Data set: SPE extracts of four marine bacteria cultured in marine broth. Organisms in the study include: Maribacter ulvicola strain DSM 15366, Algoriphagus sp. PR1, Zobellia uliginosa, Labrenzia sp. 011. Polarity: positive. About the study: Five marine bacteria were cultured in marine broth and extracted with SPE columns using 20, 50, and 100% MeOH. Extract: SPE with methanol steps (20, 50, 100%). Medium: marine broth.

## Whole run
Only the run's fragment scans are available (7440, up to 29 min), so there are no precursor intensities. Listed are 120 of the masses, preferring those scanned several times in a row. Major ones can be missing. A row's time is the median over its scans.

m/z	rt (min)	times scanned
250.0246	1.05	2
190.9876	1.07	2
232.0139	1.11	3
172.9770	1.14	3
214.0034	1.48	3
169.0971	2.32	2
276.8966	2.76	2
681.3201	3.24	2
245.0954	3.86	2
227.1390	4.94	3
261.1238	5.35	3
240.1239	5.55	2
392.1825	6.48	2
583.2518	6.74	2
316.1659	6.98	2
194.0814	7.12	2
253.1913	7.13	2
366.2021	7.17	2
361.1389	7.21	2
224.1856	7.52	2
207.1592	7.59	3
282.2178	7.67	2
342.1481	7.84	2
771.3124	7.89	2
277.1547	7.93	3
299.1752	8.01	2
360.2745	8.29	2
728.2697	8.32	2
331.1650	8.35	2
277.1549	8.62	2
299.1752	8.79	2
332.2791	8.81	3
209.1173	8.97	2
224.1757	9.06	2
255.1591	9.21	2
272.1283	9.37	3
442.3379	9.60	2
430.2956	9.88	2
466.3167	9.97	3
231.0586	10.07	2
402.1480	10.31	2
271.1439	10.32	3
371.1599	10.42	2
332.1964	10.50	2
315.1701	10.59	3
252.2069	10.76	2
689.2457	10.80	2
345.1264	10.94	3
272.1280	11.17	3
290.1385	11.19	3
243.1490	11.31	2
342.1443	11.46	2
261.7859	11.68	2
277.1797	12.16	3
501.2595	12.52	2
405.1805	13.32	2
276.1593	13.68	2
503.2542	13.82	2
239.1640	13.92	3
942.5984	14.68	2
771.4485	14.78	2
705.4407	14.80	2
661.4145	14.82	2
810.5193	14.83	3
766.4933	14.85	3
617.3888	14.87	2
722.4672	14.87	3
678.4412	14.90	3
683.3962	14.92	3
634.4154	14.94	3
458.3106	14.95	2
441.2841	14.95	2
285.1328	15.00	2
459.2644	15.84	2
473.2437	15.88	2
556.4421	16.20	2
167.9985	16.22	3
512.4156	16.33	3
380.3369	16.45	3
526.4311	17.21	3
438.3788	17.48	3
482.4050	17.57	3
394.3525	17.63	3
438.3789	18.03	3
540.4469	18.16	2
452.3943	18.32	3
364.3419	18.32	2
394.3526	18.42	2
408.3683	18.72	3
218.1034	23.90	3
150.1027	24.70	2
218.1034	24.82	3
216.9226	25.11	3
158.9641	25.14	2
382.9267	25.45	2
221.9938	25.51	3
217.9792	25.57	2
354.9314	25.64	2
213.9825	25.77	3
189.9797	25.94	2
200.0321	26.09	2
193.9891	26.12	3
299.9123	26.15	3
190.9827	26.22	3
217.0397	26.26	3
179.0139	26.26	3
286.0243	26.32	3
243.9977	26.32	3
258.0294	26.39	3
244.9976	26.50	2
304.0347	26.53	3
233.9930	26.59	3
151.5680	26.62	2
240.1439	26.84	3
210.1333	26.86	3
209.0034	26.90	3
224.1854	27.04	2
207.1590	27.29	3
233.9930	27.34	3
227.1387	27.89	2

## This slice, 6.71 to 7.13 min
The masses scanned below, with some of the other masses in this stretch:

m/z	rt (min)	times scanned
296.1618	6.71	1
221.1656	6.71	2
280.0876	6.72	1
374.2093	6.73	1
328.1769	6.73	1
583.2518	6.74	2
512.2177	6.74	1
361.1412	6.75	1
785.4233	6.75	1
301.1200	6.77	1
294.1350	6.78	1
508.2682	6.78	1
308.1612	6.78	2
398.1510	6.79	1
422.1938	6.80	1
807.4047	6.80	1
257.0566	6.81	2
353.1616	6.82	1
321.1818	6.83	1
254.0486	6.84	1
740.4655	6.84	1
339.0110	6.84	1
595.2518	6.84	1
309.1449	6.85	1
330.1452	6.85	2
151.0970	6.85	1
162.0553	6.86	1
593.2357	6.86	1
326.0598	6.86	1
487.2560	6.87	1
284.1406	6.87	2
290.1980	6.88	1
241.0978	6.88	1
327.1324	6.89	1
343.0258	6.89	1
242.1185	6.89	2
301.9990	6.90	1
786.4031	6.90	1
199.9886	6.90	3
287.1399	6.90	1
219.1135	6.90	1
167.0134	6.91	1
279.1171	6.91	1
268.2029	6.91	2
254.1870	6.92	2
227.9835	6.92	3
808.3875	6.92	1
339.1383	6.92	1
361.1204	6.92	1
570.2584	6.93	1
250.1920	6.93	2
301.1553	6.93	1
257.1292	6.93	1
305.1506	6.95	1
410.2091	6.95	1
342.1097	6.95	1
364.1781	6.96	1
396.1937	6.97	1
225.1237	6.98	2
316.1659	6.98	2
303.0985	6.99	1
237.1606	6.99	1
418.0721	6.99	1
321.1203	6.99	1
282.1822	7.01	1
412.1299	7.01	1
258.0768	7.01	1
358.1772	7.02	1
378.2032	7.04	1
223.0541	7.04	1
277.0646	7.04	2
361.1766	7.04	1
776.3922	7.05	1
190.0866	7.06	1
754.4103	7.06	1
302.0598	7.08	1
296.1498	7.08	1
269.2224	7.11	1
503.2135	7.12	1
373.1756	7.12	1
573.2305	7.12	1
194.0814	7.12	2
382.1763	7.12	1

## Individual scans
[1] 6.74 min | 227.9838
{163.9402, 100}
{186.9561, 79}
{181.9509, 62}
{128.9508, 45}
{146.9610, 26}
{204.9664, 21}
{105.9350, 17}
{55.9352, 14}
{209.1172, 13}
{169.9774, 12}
Likely inorganic or metal-containing ion. (p = 0.80)

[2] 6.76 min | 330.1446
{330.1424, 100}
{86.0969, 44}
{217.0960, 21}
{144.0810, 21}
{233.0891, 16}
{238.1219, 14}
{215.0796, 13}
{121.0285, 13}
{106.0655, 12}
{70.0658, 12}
Candidate ion formulas, none certain: C17H20N3O4+, score 0.88. The first would be C17H19N3O4 as [M+H]+. If C17H20N3O4+: fragment formulas: 217.0960 C12H13N2O2+, 144.0810 C10H10N+, 86.0969 C5H12N+.

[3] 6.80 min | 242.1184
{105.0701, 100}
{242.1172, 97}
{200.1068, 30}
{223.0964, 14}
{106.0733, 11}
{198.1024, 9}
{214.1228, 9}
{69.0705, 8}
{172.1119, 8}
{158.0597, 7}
Assigned ions: 214.1228 C14H16NO+, 200.1068 C13H14NO+, 105.0701 C8H9+. C15H16NO2+; most likely C15H15NO2 as [M+H]+. No structure assigned. (p = 0.81)

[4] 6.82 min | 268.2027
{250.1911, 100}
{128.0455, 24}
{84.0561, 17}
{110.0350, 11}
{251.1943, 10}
Assigned ions: 250.1911 C14H24N3O+, 128.0455 C4H6N3O2+, 110.0350 C4H4N3O+, 84.0561 C3H6N3+. C14H26N3O2+; most likely C14H25N3O2 as [M+H]+. No structure assigned. (p = 0.81)

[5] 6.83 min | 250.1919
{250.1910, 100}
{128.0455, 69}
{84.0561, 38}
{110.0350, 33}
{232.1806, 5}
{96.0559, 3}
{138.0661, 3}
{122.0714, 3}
Comes out with scan 4, and the two masses fit one molecule, C14H25N3O2, as [M+H]+ there and [M+H-H2O]+ here. That would make the ion C14H24N3O+.

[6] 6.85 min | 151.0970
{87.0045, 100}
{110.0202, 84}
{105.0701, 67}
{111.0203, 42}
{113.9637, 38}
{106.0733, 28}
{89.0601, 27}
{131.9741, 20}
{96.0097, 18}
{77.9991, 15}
Best ion formula, uncertain: C6H15O4+. Some main peaks are unassigned, so the spectrum may be mixed.

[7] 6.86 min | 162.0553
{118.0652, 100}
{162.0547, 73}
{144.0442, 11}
Fragment formulas: 144.0442 C9H6NO+, 118.0652 C8H8N+. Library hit: Indole-3-carboxylic acid; C9H7NO2; [M+H]+; O=C(O)c1c[nH]c2ccccc12.

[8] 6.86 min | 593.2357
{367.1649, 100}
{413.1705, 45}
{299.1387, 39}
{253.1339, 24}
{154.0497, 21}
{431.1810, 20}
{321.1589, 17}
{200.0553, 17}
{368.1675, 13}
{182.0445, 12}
Candidate ion formulas, none certain: C28H37N2O12+, score 0.08. Losses from the precursor: C6H10O5 to 431.1810, C6H12O6 to 413.1705.

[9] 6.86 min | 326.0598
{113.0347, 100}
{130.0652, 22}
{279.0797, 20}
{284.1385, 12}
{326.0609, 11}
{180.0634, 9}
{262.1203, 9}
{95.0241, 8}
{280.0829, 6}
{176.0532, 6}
Candidate ion formulas, none certain: C16H12N3O3S+, score 0.33. Low-mass fragments fit 130.0652 C9H8N+, 113.0347 C4H5N2O2+, 95.0241 C4H3N2O+.

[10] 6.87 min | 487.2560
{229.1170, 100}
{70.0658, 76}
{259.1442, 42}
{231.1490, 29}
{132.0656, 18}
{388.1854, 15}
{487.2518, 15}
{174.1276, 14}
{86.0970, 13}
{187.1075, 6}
Low-mass fragments fit 174.1276 C12H16N+, 132.0656 C5H10NO3+, 86.0970 C5H12N+, 70.0658 C4H8N+.

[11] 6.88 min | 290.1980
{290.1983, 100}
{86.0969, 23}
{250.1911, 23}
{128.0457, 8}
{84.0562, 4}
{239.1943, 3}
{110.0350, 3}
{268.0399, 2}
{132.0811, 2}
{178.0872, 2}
Low-mass fragments fit 86.0969 C5H12N+.

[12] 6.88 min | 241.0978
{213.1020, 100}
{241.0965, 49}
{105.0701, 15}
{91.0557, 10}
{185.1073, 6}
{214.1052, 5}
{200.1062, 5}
Assigned product ions: 213.1020 C13H13N2O+, 185.1073 C12H13N2+, 105.0701 C8H9+. Best ion formula, uncertain: C14H13N2O2+. (p = 0.83)

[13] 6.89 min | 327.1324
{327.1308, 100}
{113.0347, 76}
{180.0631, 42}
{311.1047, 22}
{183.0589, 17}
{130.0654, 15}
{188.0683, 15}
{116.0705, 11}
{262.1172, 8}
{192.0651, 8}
Low-mass fragments fit 130.0654 C9H8N+, 116.0705 C5H10NO2+, 113.0347 C4H5N2O2+.

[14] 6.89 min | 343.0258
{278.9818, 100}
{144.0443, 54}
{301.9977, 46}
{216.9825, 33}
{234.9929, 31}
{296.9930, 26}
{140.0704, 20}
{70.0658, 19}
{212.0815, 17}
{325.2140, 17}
Low-mass fragments fit 70.0658 C4H8N+.

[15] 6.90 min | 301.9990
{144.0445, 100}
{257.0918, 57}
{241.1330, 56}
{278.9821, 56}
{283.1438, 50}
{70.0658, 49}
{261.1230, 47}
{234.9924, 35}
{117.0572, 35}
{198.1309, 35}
Low-mass fragments fit 70.0658 C4H8N+.

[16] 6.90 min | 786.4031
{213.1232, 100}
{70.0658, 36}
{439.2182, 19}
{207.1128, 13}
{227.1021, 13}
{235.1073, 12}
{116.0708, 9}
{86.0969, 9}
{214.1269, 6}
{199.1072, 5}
Low-mass fragments fit 116.0708 C5H10NO2+, 86.0969 C5H12N+, 70.0658 C4H8N+.

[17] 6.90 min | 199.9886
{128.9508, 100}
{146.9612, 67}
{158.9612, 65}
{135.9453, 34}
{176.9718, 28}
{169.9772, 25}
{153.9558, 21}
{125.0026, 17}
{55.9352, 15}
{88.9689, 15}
Likely inorganic or metal-containing ion. (p = 0.80)

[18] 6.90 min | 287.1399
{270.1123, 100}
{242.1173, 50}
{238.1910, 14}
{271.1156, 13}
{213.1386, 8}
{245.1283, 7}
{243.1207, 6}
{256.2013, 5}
Peaks explained: 270.1123 C16H16NO3+, 245.1283 C14H17N2O2+, 242.1173 C15H16NO2+, 213.1386 C14H17N2+. Best ion formula, uncertain: C16H19N2O3+. (p = 0.82)

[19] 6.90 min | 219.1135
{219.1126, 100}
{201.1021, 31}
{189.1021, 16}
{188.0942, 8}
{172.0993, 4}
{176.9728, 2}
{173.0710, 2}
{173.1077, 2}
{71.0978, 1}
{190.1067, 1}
Fragment formulas: 201.1021 C12H13N2O+, 189.1021 C11H13N2O+, 173.0710 C10H9N2O+. C12H15N2O2+; most likely C12H14N2O2 as [M+H]+. No structure assigned. (p = 0.82).
Chance of each structure for C12H14N2O2 [M+H]+:
0.17 C=C1C(CCO)=C(C)N=C2C(=O)CC=CN12
0.83 none of these

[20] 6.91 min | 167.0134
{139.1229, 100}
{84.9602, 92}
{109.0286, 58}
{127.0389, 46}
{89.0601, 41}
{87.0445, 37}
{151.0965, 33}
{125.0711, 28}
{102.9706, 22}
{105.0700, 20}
Not annotated.

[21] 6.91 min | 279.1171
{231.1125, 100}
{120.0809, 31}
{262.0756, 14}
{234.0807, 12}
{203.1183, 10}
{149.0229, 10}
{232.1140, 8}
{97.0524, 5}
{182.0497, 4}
Fragment formulas: 231.1125 C13H15N2O2+, 203.1183 C12H15N2O+, 120.0809 C8H10N+. C14H19N2O2S+; most likely C14H18N2O2S as [M+H]+. No structure assigned. (p = 0.95).
Chance of each structure for C14H18N2O2S [M+H]+:
0.16 3-benzyl-6-(2-methylsulfanylethyl)piperazine-2,5-dione, CSCCC1NC(=O)C(Cc2ccccc2)NC1=O (in silico)
0.84 none of these

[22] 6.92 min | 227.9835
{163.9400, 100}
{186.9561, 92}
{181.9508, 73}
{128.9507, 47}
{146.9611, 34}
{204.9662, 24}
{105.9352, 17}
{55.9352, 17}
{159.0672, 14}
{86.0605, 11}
Likely inorganic or metal-containing ion. (p = 0.80)

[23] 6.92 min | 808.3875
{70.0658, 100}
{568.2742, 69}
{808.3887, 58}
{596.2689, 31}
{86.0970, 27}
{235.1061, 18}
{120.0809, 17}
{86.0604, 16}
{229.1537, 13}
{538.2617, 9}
Low-mass fragments fit 120.0809 C8H10N+, 86.0970 C5H12N+, 86.0604 C4H8NO+, 70.0658 C4H8N+.

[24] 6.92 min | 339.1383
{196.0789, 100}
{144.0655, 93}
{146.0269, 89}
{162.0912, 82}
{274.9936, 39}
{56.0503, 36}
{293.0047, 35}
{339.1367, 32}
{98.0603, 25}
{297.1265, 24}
Candidate ion formulas, none certain: C16H23N2O4S+, score 0.40. Losses from the precursor: C2H2O to 297.1265. Low-mass fragments fit 144.0655 C6H10NO3+, 98.0603 C5H8NO+, 56.0503 C3H6N+.

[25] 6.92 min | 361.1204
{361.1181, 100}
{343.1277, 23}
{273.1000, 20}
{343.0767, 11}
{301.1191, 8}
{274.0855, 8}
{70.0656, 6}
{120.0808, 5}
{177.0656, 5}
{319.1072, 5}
Low-mass fragments fit 120.0808 C8H10N+, 70.0656 C4H8N+.

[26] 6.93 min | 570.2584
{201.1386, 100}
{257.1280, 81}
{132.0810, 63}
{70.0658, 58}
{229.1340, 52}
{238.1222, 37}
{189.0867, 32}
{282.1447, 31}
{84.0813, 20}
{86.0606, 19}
Low-mass fragments fit 132.0810 C9H10N+, 86.0606 C4H8NO+, 84.0813 C5H10N+, 70.0658 C4H8N+.

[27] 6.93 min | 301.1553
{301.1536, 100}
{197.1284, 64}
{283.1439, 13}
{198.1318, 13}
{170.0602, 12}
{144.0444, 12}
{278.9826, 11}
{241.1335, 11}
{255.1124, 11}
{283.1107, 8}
Fragment formulas: 283.1439 C17H19N2O2+, 255.1124 C15H15N2O2+, 241.1335 C15H17N2O+, 197.1284 C10H17N2O2+, 170.0602 C11H8NO+, 144.0444 C9H6NO+. C17H21N2O3+; most likely C17H20N2O3 as [M+H]+. No structure assigned. (p = 0.85)

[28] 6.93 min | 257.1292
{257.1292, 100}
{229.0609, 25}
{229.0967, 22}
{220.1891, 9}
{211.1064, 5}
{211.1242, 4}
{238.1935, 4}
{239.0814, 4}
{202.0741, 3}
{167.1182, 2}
Losses from the precursor: C2H4 to 229.0967, CH2O2 to 211.1242.

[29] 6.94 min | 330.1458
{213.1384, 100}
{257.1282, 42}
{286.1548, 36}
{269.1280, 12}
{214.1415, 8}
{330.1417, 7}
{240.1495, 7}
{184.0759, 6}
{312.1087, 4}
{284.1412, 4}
Candidate ion formulas, none certain: C17H20N3O4+, score 0.52. The first would be C17H19N3O4 as [M+H]+. If C17H20N3O4+: peaks explained: 286.1548 C16H20N3O2+, 257.1282 C15H17N2O2+, 213.1384 C14H17N2+. Losses from the precursor: CO2 to 286.1548.

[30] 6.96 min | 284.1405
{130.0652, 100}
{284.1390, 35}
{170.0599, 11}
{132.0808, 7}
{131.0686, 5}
Putatively cyclo(L-Trp-L-Pro) (C16H17N3O2, [M+H]+): O=C1NC(Cc2c[nH]c3ccccc23)C(=O)N2CCCC12

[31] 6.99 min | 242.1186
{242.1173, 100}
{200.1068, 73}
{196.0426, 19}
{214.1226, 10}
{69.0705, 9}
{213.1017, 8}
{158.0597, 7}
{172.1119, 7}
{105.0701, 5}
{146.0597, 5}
Peaks explained: 214.1226 C14H16NO+, 200.1068 C13H14NO+. Ion formula C15H16NO2+; adduct and structure open. (p = 0.99)

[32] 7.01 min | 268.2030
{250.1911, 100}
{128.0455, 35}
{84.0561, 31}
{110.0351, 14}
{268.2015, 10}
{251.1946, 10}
Assigned product ions: 250.1911 C14H24N3O+, 128.0455 C4H6N3O2+, 110.0351 C4H4N3O+, 84.0561 C3H6N3+. C14H26N3O2+; most likely C14H25N3O2 as [M+H]+. No structure assigned. (p = 0.81)

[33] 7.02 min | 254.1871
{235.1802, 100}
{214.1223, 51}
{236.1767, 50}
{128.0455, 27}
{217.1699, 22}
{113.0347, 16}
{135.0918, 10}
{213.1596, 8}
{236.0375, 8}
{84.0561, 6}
Losses from the precursor: H2O to 236.1767. Low-mass fragments fit 135.0918 C8H11N2+, 113.0347 C4H5N2O2+.

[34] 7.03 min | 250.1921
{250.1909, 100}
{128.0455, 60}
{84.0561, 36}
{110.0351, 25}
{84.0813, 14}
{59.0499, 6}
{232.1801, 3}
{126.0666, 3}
This mass peaks at the same time as that of scan 4, and together they fit one molecule, C14H25N3O2, as [M+H]+ there and [M+H-H2O]+ here. So this ion is probably C14H24N3O+.

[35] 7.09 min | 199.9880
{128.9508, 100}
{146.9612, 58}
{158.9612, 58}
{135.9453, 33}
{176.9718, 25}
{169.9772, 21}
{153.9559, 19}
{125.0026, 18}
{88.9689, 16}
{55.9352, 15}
Likely inorganic or metal-containing ion. (p = 0.80)

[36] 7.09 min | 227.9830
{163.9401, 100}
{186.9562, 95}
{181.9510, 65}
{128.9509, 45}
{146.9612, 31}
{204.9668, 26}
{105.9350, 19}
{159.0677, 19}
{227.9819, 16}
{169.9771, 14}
Likely inorganic or metal-containing ion. (p = 0.80)

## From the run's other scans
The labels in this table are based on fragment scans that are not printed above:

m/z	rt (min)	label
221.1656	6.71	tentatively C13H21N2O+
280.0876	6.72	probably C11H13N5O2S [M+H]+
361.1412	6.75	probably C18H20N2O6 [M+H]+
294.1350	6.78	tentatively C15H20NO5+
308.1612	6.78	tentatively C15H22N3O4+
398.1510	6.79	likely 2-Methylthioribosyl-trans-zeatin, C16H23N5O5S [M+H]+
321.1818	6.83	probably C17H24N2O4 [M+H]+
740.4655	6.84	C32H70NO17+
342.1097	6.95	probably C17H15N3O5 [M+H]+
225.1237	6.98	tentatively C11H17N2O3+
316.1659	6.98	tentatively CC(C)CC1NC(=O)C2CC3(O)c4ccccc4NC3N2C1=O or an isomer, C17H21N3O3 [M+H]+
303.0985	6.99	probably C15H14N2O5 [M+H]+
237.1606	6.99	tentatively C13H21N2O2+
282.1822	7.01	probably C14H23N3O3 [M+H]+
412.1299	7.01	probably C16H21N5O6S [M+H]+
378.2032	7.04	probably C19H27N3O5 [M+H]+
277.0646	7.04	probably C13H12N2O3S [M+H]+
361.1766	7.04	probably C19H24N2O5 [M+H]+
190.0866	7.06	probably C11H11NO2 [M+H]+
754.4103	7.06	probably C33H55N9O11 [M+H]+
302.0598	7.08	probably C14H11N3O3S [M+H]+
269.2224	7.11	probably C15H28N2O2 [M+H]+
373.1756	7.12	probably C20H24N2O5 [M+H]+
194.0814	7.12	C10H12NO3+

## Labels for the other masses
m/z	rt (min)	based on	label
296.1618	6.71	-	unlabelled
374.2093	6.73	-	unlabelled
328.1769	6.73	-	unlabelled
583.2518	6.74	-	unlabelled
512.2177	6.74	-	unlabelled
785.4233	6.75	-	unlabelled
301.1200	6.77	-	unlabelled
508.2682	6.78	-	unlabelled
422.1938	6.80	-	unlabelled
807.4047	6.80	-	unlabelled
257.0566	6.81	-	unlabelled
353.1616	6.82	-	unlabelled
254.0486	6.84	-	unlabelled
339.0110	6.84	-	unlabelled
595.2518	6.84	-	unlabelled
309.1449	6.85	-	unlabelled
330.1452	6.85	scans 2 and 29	unlabelled
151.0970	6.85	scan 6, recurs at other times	tentatively C6H15O4+ (the spectrum may be mixed) (perhaps background, or a peak's tail)
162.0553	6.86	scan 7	putatively Indole-3-carboxylic acid, C9H7NO2 [M+H]+
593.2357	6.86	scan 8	unlabelled
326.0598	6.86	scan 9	unlabelled
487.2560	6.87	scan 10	unlabelled
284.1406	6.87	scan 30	putatively cyclo(L-Trp-L-Pro), C16H17N3O2 [M+H]+
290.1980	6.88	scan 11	unlabelled
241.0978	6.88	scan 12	tentatively C14H13N2O2+
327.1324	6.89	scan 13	unlabelled
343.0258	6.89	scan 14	unlabelled
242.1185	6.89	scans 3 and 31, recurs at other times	probably C15H15NO2 [M+H]+ (perhaps background, or a peak's tail)
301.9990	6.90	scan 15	unlabelled
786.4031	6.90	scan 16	unlabelled
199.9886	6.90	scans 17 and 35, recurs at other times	probably an inorganic or metal-containing ion (perhaps background, or a peak's tail)
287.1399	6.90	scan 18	tentatively C16H19N2O3+
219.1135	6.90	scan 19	probably C12H14N2O2 [M+H]+
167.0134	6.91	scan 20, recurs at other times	unlabelled (perhaps background, or a peak's tail)
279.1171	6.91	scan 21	probably C14H18N2O2S [M+H]+
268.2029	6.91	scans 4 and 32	probably C14H25N3O2 [M+H]+
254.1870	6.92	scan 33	unlabelled
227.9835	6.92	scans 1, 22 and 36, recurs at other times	probably an inorganic or metal-containing ion (perhaps background, or a peak's tail)
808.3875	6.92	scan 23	unlabelled
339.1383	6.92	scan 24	unlabelled
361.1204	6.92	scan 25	unlabelled
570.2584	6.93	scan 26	unlabelled
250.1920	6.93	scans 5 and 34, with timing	probably [M+H-H2O]+ of the molecule that gives 268.2029 (C14H25N3O2)
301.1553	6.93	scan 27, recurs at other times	probably C17H20N2O3 [M+H]+ (perhaps background, or a peak's tail)
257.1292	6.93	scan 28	unlabelled
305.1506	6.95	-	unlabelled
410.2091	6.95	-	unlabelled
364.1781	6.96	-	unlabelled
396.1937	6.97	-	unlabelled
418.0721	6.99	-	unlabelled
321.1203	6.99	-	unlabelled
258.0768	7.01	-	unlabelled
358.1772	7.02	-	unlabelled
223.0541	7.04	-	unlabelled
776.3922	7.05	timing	probably [M+Na]+ of the molecule that gives 754.4103 (C33H55N9O11)
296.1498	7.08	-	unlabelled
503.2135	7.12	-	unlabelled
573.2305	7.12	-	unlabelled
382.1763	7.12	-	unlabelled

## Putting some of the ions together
- At 6.91 min, 2 masses probably come from one molecule, C14H25N3O2: 268.2029 [M+H]+ and 250.1920 [M+H-H2O]+.
- At 7.06 min, 2 masses probably come from one molecule, C33H55N9O11: 754.4103 [M+H]+ and 776.3922 [M+Na]+.